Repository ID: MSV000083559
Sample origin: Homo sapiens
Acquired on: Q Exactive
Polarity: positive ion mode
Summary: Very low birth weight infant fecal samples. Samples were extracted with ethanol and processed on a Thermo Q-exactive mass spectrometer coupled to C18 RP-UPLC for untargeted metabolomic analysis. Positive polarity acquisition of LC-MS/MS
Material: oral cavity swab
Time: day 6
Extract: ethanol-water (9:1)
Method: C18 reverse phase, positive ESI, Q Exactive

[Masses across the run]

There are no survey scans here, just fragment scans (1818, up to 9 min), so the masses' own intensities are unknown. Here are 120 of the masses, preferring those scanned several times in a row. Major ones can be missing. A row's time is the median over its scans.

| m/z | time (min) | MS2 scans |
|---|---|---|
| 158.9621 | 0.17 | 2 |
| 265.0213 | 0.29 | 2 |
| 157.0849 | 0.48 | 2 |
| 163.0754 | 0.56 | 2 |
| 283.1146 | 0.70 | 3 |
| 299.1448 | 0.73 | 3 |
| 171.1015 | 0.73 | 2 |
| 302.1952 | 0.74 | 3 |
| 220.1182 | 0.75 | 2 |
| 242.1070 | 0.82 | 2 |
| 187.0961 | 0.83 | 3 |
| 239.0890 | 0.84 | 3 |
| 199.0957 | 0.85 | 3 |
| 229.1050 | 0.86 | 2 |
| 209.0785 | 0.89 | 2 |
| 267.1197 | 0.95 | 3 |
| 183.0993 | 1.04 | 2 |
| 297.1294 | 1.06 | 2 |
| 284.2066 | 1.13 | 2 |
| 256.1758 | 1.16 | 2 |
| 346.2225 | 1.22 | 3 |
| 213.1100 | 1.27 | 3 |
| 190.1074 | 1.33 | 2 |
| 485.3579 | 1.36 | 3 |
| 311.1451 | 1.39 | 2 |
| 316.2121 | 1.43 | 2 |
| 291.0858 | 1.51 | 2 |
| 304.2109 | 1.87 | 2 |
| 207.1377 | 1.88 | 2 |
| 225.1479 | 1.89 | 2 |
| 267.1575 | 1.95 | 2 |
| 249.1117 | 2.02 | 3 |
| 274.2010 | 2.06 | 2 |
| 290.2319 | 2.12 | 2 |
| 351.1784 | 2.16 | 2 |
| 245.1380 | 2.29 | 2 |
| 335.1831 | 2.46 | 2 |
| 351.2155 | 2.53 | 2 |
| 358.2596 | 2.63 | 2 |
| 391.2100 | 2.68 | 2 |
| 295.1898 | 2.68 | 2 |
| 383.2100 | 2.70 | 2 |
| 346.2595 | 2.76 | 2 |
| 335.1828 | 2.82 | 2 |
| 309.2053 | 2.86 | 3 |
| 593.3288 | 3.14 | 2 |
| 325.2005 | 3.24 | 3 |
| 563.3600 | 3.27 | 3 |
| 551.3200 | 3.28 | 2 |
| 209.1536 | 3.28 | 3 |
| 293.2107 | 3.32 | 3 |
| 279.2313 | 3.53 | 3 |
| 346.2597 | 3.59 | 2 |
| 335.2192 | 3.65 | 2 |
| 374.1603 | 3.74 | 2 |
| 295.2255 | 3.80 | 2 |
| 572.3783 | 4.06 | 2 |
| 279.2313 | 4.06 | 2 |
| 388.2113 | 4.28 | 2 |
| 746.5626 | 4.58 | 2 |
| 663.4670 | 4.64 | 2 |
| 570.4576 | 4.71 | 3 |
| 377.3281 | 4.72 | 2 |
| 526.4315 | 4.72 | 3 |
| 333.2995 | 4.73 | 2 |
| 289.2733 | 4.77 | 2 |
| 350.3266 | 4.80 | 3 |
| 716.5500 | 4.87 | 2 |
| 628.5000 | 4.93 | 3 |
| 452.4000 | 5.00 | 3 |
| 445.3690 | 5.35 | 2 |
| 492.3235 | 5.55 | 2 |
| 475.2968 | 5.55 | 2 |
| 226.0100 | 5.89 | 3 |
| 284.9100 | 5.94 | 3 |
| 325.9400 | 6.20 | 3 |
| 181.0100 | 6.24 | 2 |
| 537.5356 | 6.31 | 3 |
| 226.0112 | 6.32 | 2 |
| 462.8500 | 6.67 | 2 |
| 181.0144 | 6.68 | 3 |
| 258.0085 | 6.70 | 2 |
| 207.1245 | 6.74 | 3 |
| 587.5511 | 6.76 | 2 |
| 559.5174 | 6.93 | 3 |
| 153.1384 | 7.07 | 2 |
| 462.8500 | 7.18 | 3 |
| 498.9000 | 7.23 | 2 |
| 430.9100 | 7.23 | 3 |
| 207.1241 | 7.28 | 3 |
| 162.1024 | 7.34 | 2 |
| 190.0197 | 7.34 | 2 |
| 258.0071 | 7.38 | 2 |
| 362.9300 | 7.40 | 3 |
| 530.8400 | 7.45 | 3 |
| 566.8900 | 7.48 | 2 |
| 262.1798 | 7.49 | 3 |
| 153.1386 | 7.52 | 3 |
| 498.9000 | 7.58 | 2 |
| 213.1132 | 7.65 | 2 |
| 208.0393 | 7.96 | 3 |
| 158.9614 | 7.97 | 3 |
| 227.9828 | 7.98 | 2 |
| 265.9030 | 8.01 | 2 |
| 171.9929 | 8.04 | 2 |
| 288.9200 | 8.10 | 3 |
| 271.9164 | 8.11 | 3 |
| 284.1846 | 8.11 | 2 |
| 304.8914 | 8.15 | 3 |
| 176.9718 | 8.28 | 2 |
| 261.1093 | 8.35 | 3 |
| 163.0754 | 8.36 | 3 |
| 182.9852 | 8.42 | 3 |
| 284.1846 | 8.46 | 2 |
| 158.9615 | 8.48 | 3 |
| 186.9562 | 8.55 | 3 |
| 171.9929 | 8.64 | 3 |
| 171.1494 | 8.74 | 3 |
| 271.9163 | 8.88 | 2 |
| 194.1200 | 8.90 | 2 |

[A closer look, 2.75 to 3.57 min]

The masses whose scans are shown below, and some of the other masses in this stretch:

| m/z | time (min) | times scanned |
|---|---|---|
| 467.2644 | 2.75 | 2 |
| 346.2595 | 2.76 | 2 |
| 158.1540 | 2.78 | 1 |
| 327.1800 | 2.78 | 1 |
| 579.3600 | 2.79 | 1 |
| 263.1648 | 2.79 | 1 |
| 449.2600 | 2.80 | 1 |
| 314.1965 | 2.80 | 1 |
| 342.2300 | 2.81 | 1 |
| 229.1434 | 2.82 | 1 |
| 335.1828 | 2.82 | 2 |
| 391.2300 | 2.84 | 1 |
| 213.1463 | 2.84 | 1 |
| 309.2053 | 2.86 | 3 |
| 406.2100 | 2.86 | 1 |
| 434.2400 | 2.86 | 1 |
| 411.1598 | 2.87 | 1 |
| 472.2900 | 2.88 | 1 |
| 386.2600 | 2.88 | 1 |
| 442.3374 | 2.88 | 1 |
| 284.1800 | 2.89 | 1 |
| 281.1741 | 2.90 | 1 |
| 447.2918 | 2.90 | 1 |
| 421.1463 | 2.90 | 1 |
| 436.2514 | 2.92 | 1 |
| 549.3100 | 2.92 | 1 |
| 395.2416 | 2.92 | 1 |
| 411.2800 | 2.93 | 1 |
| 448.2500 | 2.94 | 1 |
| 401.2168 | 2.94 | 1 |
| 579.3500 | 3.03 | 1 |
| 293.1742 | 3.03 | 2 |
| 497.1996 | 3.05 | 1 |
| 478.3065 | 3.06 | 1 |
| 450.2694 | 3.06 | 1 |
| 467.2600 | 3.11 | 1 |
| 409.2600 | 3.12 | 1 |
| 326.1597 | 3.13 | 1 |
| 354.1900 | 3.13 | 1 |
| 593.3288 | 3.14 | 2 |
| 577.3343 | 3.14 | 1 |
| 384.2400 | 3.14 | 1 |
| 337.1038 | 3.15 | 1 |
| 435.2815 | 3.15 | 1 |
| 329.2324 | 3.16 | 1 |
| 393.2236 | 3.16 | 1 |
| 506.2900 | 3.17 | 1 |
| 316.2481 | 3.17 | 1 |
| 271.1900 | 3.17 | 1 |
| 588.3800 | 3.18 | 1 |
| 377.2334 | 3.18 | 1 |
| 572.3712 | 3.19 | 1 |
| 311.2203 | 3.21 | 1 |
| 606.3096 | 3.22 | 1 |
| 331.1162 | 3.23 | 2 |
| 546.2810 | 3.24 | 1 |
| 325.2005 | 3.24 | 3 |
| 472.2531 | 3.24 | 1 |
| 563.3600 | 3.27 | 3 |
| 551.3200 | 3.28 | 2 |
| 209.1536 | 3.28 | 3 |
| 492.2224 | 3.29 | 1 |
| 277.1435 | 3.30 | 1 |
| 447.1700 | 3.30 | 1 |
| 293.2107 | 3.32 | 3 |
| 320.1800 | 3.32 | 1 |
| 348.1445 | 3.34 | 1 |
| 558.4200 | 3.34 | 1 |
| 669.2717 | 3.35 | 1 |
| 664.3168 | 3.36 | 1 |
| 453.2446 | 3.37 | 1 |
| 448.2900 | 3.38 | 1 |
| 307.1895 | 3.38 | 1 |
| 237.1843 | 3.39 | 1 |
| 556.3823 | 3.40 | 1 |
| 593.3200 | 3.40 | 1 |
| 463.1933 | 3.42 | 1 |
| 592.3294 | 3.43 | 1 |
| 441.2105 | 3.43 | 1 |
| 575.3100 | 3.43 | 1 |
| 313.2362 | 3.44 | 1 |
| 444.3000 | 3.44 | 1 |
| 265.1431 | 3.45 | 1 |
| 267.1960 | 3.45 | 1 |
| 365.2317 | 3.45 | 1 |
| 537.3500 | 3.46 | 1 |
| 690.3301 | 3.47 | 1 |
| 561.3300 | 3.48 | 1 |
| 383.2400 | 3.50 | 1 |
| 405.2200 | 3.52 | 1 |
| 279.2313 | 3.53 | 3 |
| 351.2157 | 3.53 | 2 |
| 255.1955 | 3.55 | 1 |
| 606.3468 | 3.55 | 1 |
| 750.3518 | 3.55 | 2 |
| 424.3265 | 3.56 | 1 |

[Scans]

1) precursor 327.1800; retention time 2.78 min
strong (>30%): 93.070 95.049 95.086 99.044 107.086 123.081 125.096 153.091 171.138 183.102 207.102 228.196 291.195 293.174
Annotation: C17H27O6+; most likely C17H26O6 as [M+H]+. No structure assigned.
Annotated peaks: 93.070 C7H9+; 95.049 C6H7O+; 95.086 C7H11+; 99.044 C5H7O2+; 107.086 C8H11+; 123.081 C8H11O+; 125.096 C8H13O+; 153.091 C9H13O2+ loss of C8H14O4; 171.138 C10H19O2+ loss of C7H8O4; 183.102 C10H15O3+ loss of C7H12O3; 207.102 C12H15O3+ loss of C5H12O3

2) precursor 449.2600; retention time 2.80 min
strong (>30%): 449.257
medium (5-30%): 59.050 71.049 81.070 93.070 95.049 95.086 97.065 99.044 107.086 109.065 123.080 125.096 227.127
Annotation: Ranked ion formulas (unconfirmed): C19H37N4O8+, score 0.09. Fragments with one fitting formula: 107.086 C8H11+, 95.086 C7H11+, 93.070 C7H9+, 81.070 C6H9+, 59.050 C3H7O+.

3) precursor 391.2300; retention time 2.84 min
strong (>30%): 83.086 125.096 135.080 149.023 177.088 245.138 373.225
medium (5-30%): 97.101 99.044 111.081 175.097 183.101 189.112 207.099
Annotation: Best ion formula, uncertain: C19H35O8+.
Annotated peaks: 83.086 C6H11+; 97.101 C7H13+; 99.044 C5H7O2+; 111.081 C7H11O+; 125.096 C8H13O+; 135.080 C9H11O+; 149.023 C8H5O3+; 175.097 C8H15O4+; 183.101 C10H15O3+; 189.112 C9H17O4+; 245.138 C12H21O5+ loss of C7H14O3; 373.225 C19H33O7+ loss of H2O

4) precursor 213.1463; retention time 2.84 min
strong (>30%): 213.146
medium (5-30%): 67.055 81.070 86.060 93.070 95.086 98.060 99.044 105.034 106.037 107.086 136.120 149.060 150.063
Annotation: Composition C10H22NaO3+; not identified further. This ion alone may not settle the call.

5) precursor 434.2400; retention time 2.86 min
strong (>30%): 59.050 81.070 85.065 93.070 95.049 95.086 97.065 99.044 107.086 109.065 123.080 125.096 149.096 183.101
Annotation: Best ion formula, uncertain: C20H36NO9+. This scan alone may not settle the call.
Annotated peaks: 59.050 C3H7O+; 81.070 C6H9+; 85.065 C5H9O+; 93.070 C7H9+; 95.049 C6H7O+; 95.086 C7H11+; 97.065 C6H9O+; 99.044 C5H7O2+; 107.086 C8H11+; 109.065 C7H9O+; 123.080 C8H11O+; 125.096 C8H13O+; 149.096 C10H13O+; 183.101 C10H15O3+

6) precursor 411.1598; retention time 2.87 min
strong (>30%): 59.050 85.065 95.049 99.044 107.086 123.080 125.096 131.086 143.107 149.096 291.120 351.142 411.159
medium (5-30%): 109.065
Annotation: Ranked ion formulas (unconfirmed): C15H27N2O11+, score 0.17. Fragments with one fitting formula: 131.086 C10H11+, 107.086 C8H11+, 59.050 C3H7O+.

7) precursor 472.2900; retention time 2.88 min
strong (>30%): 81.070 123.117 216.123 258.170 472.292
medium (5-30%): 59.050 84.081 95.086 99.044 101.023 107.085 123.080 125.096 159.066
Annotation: Best ion formula, uncertain: C24H42NO8+.
Annotated peaks: 59.050 C3H7O+; 81.070 C6H9+; 84.081 C5H10N+; 95.086 C7H11+; 99.044 C5H7O2+; 101.023 C4H5O3+; 107.085 C8H11+; 123.080 C8H11O+; 123.117 C9H15+; 125.096 C8H13O+; 159.066 C7H11O4+; 216.123 C10H18NO4+; 258.170 C13H24NO4+; 472.292 precursor

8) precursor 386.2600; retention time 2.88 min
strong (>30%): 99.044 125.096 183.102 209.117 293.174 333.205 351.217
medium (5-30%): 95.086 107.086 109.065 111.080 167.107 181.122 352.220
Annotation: Fragments with one fitting formula: 107.086 C8H11+, 95.086 C7H11+.

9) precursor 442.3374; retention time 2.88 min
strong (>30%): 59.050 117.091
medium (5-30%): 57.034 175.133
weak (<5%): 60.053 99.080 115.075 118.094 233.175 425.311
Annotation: [M+NH4]+ of C21H44O8, probably PPG (7), CC(O)COC(C)COC(C)COC(C)COC(C)COC(C)COC(C)CO.
Annotated peaks: 57.034 C3H5O+; 59.050 C3H7O+; 117.091 C6H13O2+; 175.133 C9H19O3+; 233.175 C12H25O4+
Chance of each structure for C21H44O8 [M+NH4]+: PPG (7), CC(O)COC(C)COC(C)COC(C)COC(C)COC(C)COC(C)CO 0.86; CC(O)COCC(C)OCC(C)OCC(C)OCC(C)OCC(C)OCC(C)O 0.03; not listed 0.11

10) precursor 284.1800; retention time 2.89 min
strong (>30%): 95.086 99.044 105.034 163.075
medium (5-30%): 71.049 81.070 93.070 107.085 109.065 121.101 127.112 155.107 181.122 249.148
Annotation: Fragments with one fitting formula: 121.101 C9H13+, 107.085 C8H11+, 95.086 C7H11+, 93.070 C7H9+, 81.070 C6H9+.

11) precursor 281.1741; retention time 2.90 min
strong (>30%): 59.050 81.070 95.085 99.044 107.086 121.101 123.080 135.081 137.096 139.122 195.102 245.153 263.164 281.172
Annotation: Composition C16H25O4+; not identified further. This scan alone may not settle the call.
Annotated peaks: 59.050 C3H7O+; 81.070 C6H9+; 95.085 C7H11+ loss of C9H14O4; 99.044 C5H7O2+ loss of C11H18O2; 107.086 C8H11+ loss of C8H14O4; 121.101 C9H13+ loss of C7H12O4; 123.080 C8H11O+ loss of C8H14O3; 135.081 C9H11O+ loss of C7H14O3; 137.096 C9H13O+ loss of C7H12O3; 195.102 C11H15O3+ loss of C5H10O; 245.153 C16H21O2+ loss of 2 H2O; 263.164 C16H23O3+ loss of H2O; 281.172 precursor

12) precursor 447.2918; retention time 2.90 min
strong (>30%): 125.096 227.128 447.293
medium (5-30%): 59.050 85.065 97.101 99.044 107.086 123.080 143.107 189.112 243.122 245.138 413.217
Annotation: Elutes with scan 9, and together they fit one molecule, C21H44O8, as [M+NH4]+ there and [M+Na]+ here. Tentatively PPG (7), CC(O)COC(C)COC(C)COC(C)COC(C)COC(C)COC(C)CO (C21H44O8, [M+Na]+). Likely class: Organooxygen compounds. This ion alone may not settle the call.
Annotated peaks: 59.050 C3H7O+; 85.065 C5H9O+; 97.101 C7H13+; 99.044 C5H7O2+; 107.086 C8H11+; 123.080 C8H11O+; 125.096 C8H13O+; 143.107 C8H15O2+; 189.112 C9H17O4+; 227.128 C12H19O4+; 243.122 C12H19O5+; 245.138 C12H21O5+; 447.293 precursor

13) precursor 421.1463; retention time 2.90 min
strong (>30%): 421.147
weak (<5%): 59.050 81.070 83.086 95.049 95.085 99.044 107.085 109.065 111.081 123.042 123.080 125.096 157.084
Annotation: Best ion formula, uncertain: C19H26NaO9+. This ion alone may not settle the call.
Annotated peaks: 59.050 C3H7O+; 81.070 C6H9+; 83.086 C6H11+; 95.049 C6H7O+; 95.085 C7H11+; 99.044 C5H7O2+; 107.085 C8H11+; 109.065 C7H9O+; 111.081 C7H11O+; 123.042 C5H8NaO2+; 123.080 C8H11O+; 125.096 C8H13O+; 157.084 C6H14NaO3+; 421.147 precursor

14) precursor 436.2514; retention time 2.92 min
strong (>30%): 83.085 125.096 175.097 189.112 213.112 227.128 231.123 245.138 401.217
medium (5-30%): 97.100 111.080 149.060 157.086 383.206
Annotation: Best ion formula, uncertain: C20H38NO9+.
Annotated peaks: 83.085 C6H11+; 111.080 C7H11O+; 125.096 C8H13O+; 149.060 C9H9O2+; 157.086 C8H13O3+; 175.097 C8H15O4+; 189.112 C9H17O4+; 213.112 C11H17O4+; 227.128 C12H19O4+; 231.123 C11H19O5+; 245.138 C12H21O5+ loss of C8H17NO4; 383.206 C20H31O7+ loss of 2 H2O + NH3; 401.217 C20H33O8+ loss of H2O + NH3

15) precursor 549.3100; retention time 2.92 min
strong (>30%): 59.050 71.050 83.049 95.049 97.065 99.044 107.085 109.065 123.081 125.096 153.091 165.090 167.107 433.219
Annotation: Fragments with one fitting formula: 107.085 C8H11+, 59.050 C3H7O+.

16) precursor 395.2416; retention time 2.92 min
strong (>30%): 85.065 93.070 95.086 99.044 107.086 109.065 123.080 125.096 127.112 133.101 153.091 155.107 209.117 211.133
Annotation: Best ion formula, uncertain: C22H35O6+.
Annotated peaks: 85.065 C5H9O+; 93.070 C7H9+; 95.086 C7H11+; 99.044 C5H7O2+; 107.086 C8H11+; 109.065 C7H9O+; 123.080 C8H11O+; 125.096 C8H13O+; 127.112 C8H15O+; 133.101 C10H13+; 153.091 C9H13O2+; 155.107 C9H15O2+; 209.117 C12H17O3+ loss of C10H18O3; 211.133 C12H19O3+ loss of C10H16O3
Chance of each structure for C22H34O6 [M+H]+: CC1(C)OC2(CCC(C)(C3CCC(C4(C)CCC(=O)O4)O3)O2)C2(C)CCC1O2 0.23; not listed 0.77

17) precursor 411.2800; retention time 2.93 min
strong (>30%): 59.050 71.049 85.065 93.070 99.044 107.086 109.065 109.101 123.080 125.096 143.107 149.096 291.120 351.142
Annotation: Fragments with one fitting formula: 109.101 C8H13+, 107.086 C8H11+, 93.070 C7H9+, 59.050 C3H7O+.

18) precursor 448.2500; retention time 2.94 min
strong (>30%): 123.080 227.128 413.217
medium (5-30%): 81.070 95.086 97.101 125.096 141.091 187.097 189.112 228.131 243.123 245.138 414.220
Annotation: Best ion formula, uncertain: C21H38NO9+.
Annotated peaks: 81.070 C6H9+; 95.086 C7H11+; 97.101 C7H13+; 123.080 C8H11O+; 125.096 C8H13O+; 141.091 C8H13O2+; 187.097 C9H15O4+; 189.112 C9H17O4+; 227.128 C12H19O4+; 243.123 C12H19O5+; 245.138 C12H21O5+; 413.217 C21H33O8+ loss of H2O + NH3

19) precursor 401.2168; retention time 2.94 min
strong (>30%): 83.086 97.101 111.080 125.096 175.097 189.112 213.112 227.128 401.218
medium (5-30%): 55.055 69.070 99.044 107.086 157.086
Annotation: Best ion formula, uncertain: C20H33O8+.
Annotated peaks: 55.055 C4H7+; 69.070 C5H9+; 83.086 C6H11+; 97.101 C7H13+; 99.044 C5H7O2+; 107.086 C8H11+; 111.080 C7H11O+; 125.096 C8H13O+; 157.086 C8H13O3+; 175.097 C8H15O4+; 189.112 C9H17O4+; 213.112 C11H17O4+ loss of C9H16O4; 227.128 C12H19O4+ loss of C8H14O4; 401.218 precursor

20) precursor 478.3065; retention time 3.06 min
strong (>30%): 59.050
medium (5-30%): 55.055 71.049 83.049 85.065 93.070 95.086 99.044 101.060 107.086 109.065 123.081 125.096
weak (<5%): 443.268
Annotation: Ranked ion formulas (unconfirmed): C27H45NO4P+, score 0.11. Fragments with one fitting formula: 107.086 C8H11+, 95.086 C7H11+, 93.070 C7H9+, 59.050 C3H7O+, 55.055 C4H7+.

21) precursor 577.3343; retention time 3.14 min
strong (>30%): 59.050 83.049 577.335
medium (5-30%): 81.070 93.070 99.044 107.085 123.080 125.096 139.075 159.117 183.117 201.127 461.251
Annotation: Composition C32H49O9+; not identified further. This scan alone may not settle the call.
Annotated peaks: 59.050 C3H7O+; 81.070 C6H9+; 83.049 C5H7O+; 93.070 C7H9+; 99.044 C5H7O2+; 107.085 C8H11+; 123.080 C8H11O+; 125.096 C8H13O+; 139.075 C8H11O2+; 159.117 C12H15+; 183.117 C14H15+; 201.127 C14H17O+; 461.251 C26H37O7+ loss of C6H12O2; 577.335 precursor

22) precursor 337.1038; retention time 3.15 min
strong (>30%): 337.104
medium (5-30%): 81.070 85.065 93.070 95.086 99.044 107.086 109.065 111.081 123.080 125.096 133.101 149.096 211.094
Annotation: Best ion formula, uncertain: C15H22KO6+.
Annotated peaks: 81.070 C6H9+; 85.065 C5H9O+; 93.070 C7H9+; 95.086 C7H11+; 99.044 C5H7O2+; 107.086 C8H11+; 109.065 C7H9O+; 111.081 C7H11O+; 123.080 C8H11O+; 125.096 C8H13O+; 133.101 C10H13+; 149.096 C10H13O+ loss of C5H9KO5; 337.104 precursor

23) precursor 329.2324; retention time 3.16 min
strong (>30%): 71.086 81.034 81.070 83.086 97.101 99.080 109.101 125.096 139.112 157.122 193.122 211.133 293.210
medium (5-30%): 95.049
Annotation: C18H33O5+; most likely C18H32O5 as [M+H]+. No structure assigned.
Annotated peaks: 71.086 C5H11+; 81.034 C5H5O+; 81.070 C6H9+; 83.086 C6H11+; 95.049 C6H7O+; 97.101 C7H13+; 99.080 C6H11O+; 109.101 C8H13+; 125.096 C8H13O+; 139.112 C9H15O+ loss of C9H18O4; 157.122 C9H17O2+ loss of C9H16O3; 211.133 C12H19O3+ loss of C6H14O2; 293.210 C18H29O3+ loss of 2 H2O

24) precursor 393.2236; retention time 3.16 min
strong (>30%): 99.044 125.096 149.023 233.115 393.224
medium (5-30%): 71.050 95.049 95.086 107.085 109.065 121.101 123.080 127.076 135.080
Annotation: Fragments with one fitting formula: 121.101 C9H13+, 107.085 C8H11+, 95.086 C7H11+.

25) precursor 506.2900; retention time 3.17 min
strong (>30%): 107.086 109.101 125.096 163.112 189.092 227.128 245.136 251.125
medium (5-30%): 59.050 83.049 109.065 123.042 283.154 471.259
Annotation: Fragments with one fitting formula: 109.101 C8H13+, 107.086 C8H11+, 59.050 C3H7O+.

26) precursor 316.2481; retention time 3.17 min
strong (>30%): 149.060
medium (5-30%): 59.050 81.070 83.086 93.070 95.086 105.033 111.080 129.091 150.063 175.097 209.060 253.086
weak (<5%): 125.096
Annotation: Composition C17H34NO4+; not identified further. This scan alone may not settle the call.
Annotated peaks: 59.050 C3H7O+; 81.070 C6H9+; 83.086 C6H11+; 93.070 C7H9+; 95.086 C7H11+; 105.033 C7H5O+; 111.080 C7H11O+; 125.096 C8H13O+ loss of C9H21NO3; 129.091 C7H13O2+ loss of C10H21NO2; 149.060 C9H9O2+; 175.097 C8H15O4+ loss of C9H19N

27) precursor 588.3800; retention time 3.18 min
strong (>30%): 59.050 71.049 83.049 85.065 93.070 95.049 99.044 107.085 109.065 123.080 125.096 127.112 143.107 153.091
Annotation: Ranked ion formulas (unconfirmed): C34H55NO5P+, score 0.14. Fragments with one fitting formula: 107.085 C8H11+, 93.070 C7H9+, 59.050 C3H7O+.

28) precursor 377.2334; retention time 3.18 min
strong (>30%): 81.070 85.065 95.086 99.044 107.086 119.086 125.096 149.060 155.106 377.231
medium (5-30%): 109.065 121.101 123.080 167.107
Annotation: C22H33O5+; most likely C22H32O5 as [M+H]+. No structure assigned.
Annotated peaks: 81.070 C6H9+; 85.065 C5H9O+; 95.086 C7H11+; 99.044 C5H7O2+; 107.086 C8H11+; 109.065 C7H9O+; 119.086 C9H11+; 121.101 C9H13+; 123.080 C8H11O+; 125.096 C8H13O+; 149.060 C9H9O2+; 155.106 C9H15O2+; 167.107 C10H15O2+; 377.231 precursor

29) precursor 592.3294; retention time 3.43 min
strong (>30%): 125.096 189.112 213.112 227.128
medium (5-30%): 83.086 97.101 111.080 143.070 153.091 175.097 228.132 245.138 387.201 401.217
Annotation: Best ion formula, uncertain: C28H50NO12+.
Annotated peaks: 83.086 C6H11+; 97.101 C7H13+; 111.080 C7H11O+; 125.096 C8H13O+; 143.070 C7H11O3+; 153.091 C9H13O2+; 175.097 C8H15O4+; 189.112 C9H17O4+; 213.112 C11H17O4+; 227.128 C12H19O4+; 245.138 C12H21O5+; 387.201 C19H31O8+; 401.217 C20H33O8+ loss of C8H17NO4

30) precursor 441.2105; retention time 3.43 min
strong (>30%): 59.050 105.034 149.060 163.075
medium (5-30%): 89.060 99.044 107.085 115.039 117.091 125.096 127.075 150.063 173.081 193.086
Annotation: Best ion formula, uncertain: C22H33O9+.
Annotated peaks: 59.050 C3H7O+; 89.060 C4H9O2+; 99.044 C5H7O2+; 105.034 C7H5O+; 107.085 C8H11+; 115.039 C5H7O3+; 117.091 C6H13O2+; 125.096 C8H13O+; 127.075 C7H11O2+; 149.060 C9H9O2+; 163.075 C10H11O2+; 173.081 C8H13O4+; 193.086 C11H13O3+

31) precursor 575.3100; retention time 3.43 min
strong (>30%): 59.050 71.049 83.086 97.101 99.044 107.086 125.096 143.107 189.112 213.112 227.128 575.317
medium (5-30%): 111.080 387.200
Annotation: Best ion formula, uncertain: C28H47O12+.
Annotated peaks: 59.050 C3H7O+; 71.049 C4H7O+; 83.086 C6H11+; 97.101 C7H13+; 99.044 C5H7O2+; 107.086 C8H11+; 111.080 C7H11O+; 125.096 C8H13O+; 143.107 C8H15O2+; 189.112 C9H17O4+; 213.112 C11H17O4+; 227.128 C12H19O4+; 387.200 C19H31O8+ loss of C9H16O4

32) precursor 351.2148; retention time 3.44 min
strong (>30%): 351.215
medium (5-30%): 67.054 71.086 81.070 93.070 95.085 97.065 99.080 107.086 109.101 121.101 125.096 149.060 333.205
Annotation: C18H32NaO5+; most likely C18H32O5 as [M+Na]+. No structure assigned.
Annotated peaks: 67.054 C5H7+; 71.086 C5H11+; 81.070 C6H9+; 93.070 C7H9+; 95.085 C7H11+; 97.065 C6H9O+; 99.080 C6H11O+; 107.086 C8H11+; 109.101 C8H13+; 121.101 C9H13+; 125.096 C8H13O+; 149.060 C9H9O2+; 333.205 C18H30NaO4+ loss of H2O; 351.215 precursor

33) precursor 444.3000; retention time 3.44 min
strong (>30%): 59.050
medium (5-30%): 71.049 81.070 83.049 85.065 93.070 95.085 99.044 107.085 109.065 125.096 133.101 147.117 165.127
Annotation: Ranked ion formulas (unconfirmed): C29H38N3O+, score 0.25. Fragments with one fitting formula: 147.117 C11H15+, 133.101 C10H13+, 107.085 C8H11+, 95.085 C7H11+, 93.070 C7H9+, 81.070 C6H9+, 59.050 C3H7O+.

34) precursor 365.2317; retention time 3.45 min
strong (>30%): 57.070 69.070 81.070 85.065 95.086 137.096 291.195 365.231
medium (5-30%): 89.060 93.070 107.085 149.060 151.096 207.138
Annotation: Composition C21H33O5+; not identified further. This scan alone may not settle the call.
Annotated peaks: 57.070 C4H9+; 69.070 C5H9+; 81.070 C6H9+; 85.065 C5H9O+; 93.070 C7H9+; 95.086 C7H11+; 107.085 C8H11+; 137.096 C9H13O+; 149.060 C9H9O2+; 151.096 C6H15O4+; 207.138 C13H19O2+ loss of C8H14O3; 291.195 C18H27O3+ loss of C3H6O2; 365.231 precursor

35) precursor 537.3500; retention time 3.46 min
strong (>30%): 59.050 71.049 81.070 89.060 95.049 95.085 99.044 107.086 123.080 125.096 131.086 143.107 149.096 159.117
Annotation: Fragments with one fitting formula: 159.117 C12H15+, 131.086 C10H11+, 107.086 C8H11+, 95.085 C7H11+, 89.060 C4H9O2+, 81.070 C6H9+, 59.050 C3H7O+. Often a marker: 89.060 (polyethylene glycol unit); isomers are possible.

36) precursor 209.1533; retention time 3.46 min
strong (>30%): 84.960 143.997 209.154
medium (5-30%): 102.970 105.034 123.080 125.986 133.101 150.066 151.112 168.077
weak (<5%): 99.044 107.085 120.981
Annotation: C13H21O2+; most likely C13H20O2 as [M+H]+. No structure assigned. Some main peaks are unassigned, so the spectrum may be mixed.

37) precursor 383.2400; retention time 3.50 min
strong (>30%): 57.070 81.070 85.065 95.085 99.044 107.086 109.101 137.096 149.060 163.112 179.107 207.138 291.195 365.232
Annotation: Tentatively the lipid MG 18:4;O2 (C21H34O6, [M+H]+).
Annotated peaks: 57.070 C4H9+; 81.070 C6H9+; 85.065 C5H9O+; 95.085 C7H11+; 99.044 C5H7O2+; 107.086 C8H11+; 109.101 C8H13+; 137.096 C9H13O+; 149.060 C9H9O2+; 163.112 C11H15O+; 179.107 C11H15O2+; 207.138 C13H19O2+ loss of C8H16O4; 291.195 C18H27O3+ loss of C3H8O3; 365.232 C21H33O5+ loss of H2O

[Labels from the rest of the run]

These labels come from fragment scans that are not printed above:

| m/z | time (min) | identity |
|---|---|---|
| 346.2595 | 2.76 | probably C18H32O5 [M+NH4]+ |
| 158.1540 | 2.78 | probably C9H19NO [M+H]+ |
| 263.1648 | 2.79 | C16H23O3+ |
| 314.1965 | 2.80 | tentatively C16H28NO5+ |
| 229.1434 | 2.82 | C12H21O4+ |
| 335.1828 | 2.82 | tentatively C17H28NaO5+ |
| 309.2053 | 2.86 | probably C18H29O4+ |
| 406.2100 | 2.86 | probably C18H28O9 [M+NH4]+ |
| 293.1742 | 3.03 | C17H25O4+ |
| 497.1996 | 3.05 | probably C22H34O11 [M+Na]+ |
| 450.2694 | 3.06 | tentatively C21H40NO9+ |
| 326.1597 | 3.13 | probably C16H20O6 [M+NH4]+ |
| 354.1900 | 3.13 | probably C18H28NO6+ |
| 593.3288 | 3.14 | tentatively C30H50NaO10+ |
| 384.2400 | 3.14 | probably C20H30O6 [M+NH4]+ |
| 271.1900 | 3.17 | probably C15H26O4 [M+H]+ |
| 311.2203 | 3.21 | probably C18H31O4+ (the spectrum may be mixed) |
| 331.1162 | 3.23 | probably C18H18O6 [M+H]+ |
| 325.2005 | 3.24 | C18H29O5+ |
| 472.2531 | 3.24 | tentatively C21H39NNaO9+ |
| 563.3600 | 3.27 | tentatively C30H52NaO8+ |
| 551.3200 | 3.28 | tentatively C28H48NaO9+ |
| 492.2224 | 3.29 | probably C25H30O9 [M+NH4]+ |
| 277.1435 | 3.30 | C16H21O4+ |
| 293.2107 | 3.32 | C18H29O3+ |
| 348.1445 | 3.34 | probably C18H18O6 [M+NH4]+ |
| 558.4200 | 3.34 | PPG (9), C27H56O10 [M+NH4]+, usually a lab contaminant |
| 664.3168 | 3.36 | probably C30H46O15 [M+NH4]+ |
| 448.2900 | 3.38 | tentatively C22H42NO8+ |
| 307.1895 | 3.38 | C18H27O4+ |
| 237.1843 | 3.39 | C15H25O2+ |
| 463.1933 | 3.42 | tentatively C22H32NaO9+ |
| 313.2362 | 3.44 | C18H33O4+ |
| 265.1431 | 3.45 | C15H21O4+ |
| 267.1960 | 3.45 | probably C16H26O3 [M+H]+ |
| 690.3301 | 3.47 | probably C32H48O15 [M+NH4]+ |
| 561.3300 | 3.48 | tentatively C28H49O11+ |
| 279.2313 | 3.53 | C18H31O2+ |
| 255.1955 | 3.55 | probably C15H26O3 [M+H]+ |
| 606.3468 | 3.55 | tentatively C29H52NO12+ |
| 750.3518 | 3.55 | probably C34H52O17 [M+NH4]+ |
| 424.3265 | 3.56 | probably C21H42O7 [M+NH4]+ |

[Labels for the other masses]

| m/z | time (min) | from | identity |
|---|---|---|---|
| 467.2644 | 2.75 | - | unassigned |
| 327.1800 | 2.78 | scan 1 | probably C17H26O6 [M+H]+ |
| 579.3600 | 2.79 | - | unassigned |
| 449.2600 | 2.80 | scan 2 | unassigned |
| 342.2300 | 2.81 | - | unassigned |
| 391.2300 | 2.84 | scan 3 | tentatively C19H35O8+ |
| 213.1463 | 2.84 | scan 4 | probably C10H22NaO3+ |
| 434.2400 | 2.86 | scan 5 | tentatively C20H36NO9+ |
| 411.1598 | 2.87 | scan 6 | unassigned |
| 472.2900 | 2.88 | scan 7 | tentatively C24H42NO8+ |
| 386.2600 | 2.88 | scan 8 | unassigned |
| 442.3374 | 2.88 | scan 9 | likely PPG (7), C21H44O8 [M+NH4]+, usually a lab contaminant |
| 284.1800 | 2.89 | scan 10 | unassigned |
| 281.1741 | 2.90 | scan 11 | probably C16H25O4+ |
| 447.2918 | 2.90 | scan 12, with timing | probably [M+Na]+ of the molecule that gives 442.3374 (likely PPG (7)), usually a lab contaminant |
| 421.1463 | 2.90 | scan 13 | tentatively C19H26NaO9+ |
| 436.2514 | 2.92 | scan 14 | tentatively C20H38NO9+ |
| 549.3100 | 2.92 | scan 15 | unassigned |
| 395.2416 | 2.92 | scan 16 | tentatively C22H35O6+ |
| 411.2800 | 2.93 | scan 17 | unassigned |
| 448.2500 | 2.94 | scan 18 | tentatively C21H38NO9+ |
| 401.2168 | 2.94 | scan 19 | tentatively C20H33O8+ |
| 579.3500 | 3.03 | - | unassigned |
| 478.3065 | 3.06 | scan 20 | unassigned |
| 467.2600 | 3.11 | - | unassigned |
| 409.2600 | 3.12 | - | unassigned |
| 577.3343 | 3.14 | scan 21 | probably C32H49O9+ |
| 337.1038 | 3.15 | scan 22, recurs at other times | tentatively C15H22KO6+ (perhaps background, or a peak's tail) |
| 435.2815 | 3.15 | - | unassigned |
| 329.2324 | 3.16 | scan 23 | probably C18H32O5 [M+H]+ |
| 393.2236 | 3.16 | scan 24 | unassigned |
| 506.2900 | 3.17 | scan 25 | unassigned |
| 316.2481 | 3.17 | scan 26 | probably C17H34NO4+ |
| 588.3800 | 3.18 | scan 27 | unassigned |
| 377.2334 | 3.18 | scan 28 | probably C22H32O5 [M+H]+ |
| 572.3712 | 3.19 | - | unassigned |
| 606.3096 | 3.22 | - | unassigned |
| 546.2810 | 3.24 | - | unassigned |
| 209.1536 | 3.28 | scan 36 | probably C13H20O2 [M+H]+ (the spectrum may be mixed) |
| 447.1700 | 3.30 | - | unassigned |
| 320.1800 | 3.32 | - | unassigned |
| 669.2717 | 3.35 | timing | probably [M+Na]+ of the molecule that gives 664.3168 (C30H46O15) |
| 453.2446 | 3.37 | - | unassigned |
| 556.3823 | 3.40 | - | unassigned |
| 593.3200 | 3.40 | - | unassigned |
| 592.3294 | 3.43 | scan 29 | tentatively C28H50NO12+ |
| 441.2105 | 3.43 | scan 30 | tentatively C22H33O9+ |
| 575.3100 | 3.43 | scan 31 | tentatively C28H47O12+ |
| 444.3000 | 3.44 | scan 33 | unassigned |
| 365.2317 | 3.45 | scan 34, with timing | probably [M+H-H2O]+ of the molecule that gives 383.2400 (tentatively MG 18:4;O2) |
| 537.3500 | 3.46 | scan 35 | unassigned |
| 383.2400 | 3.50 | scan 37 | tentatively MG 18:4;O2, C21H34O6 [M+H]+ |
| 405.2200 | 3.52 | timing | probably [M+Na]+ of the molecule that gives 383.2400 (tentatively MG 18:4;O2) |
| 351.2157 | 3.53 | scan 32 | probably C18H32O5 [M+Na]+ |

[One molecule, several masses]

- At 2.88 min, 2 masses probably come from one molecule, likely PPG (7) (C21H44O8), usually a lab contaminant: 442.3374 [M+NH4]+ and 447.2918 [M+Na]+.
- At 3.36 min, 2 masses probably come from one molecule, C30H46O15: 664.3168 [M+NH4]+ and 669.2717 [M+Na]+.
- At 3.50 min, 3 masses probably come from one molecule, tentatively MG 18:4;O2 (C21H34O6): 383.2400 [M+H]+, 405.2200 [M+Na]+ and 365.2317 [M+H-H2O]+.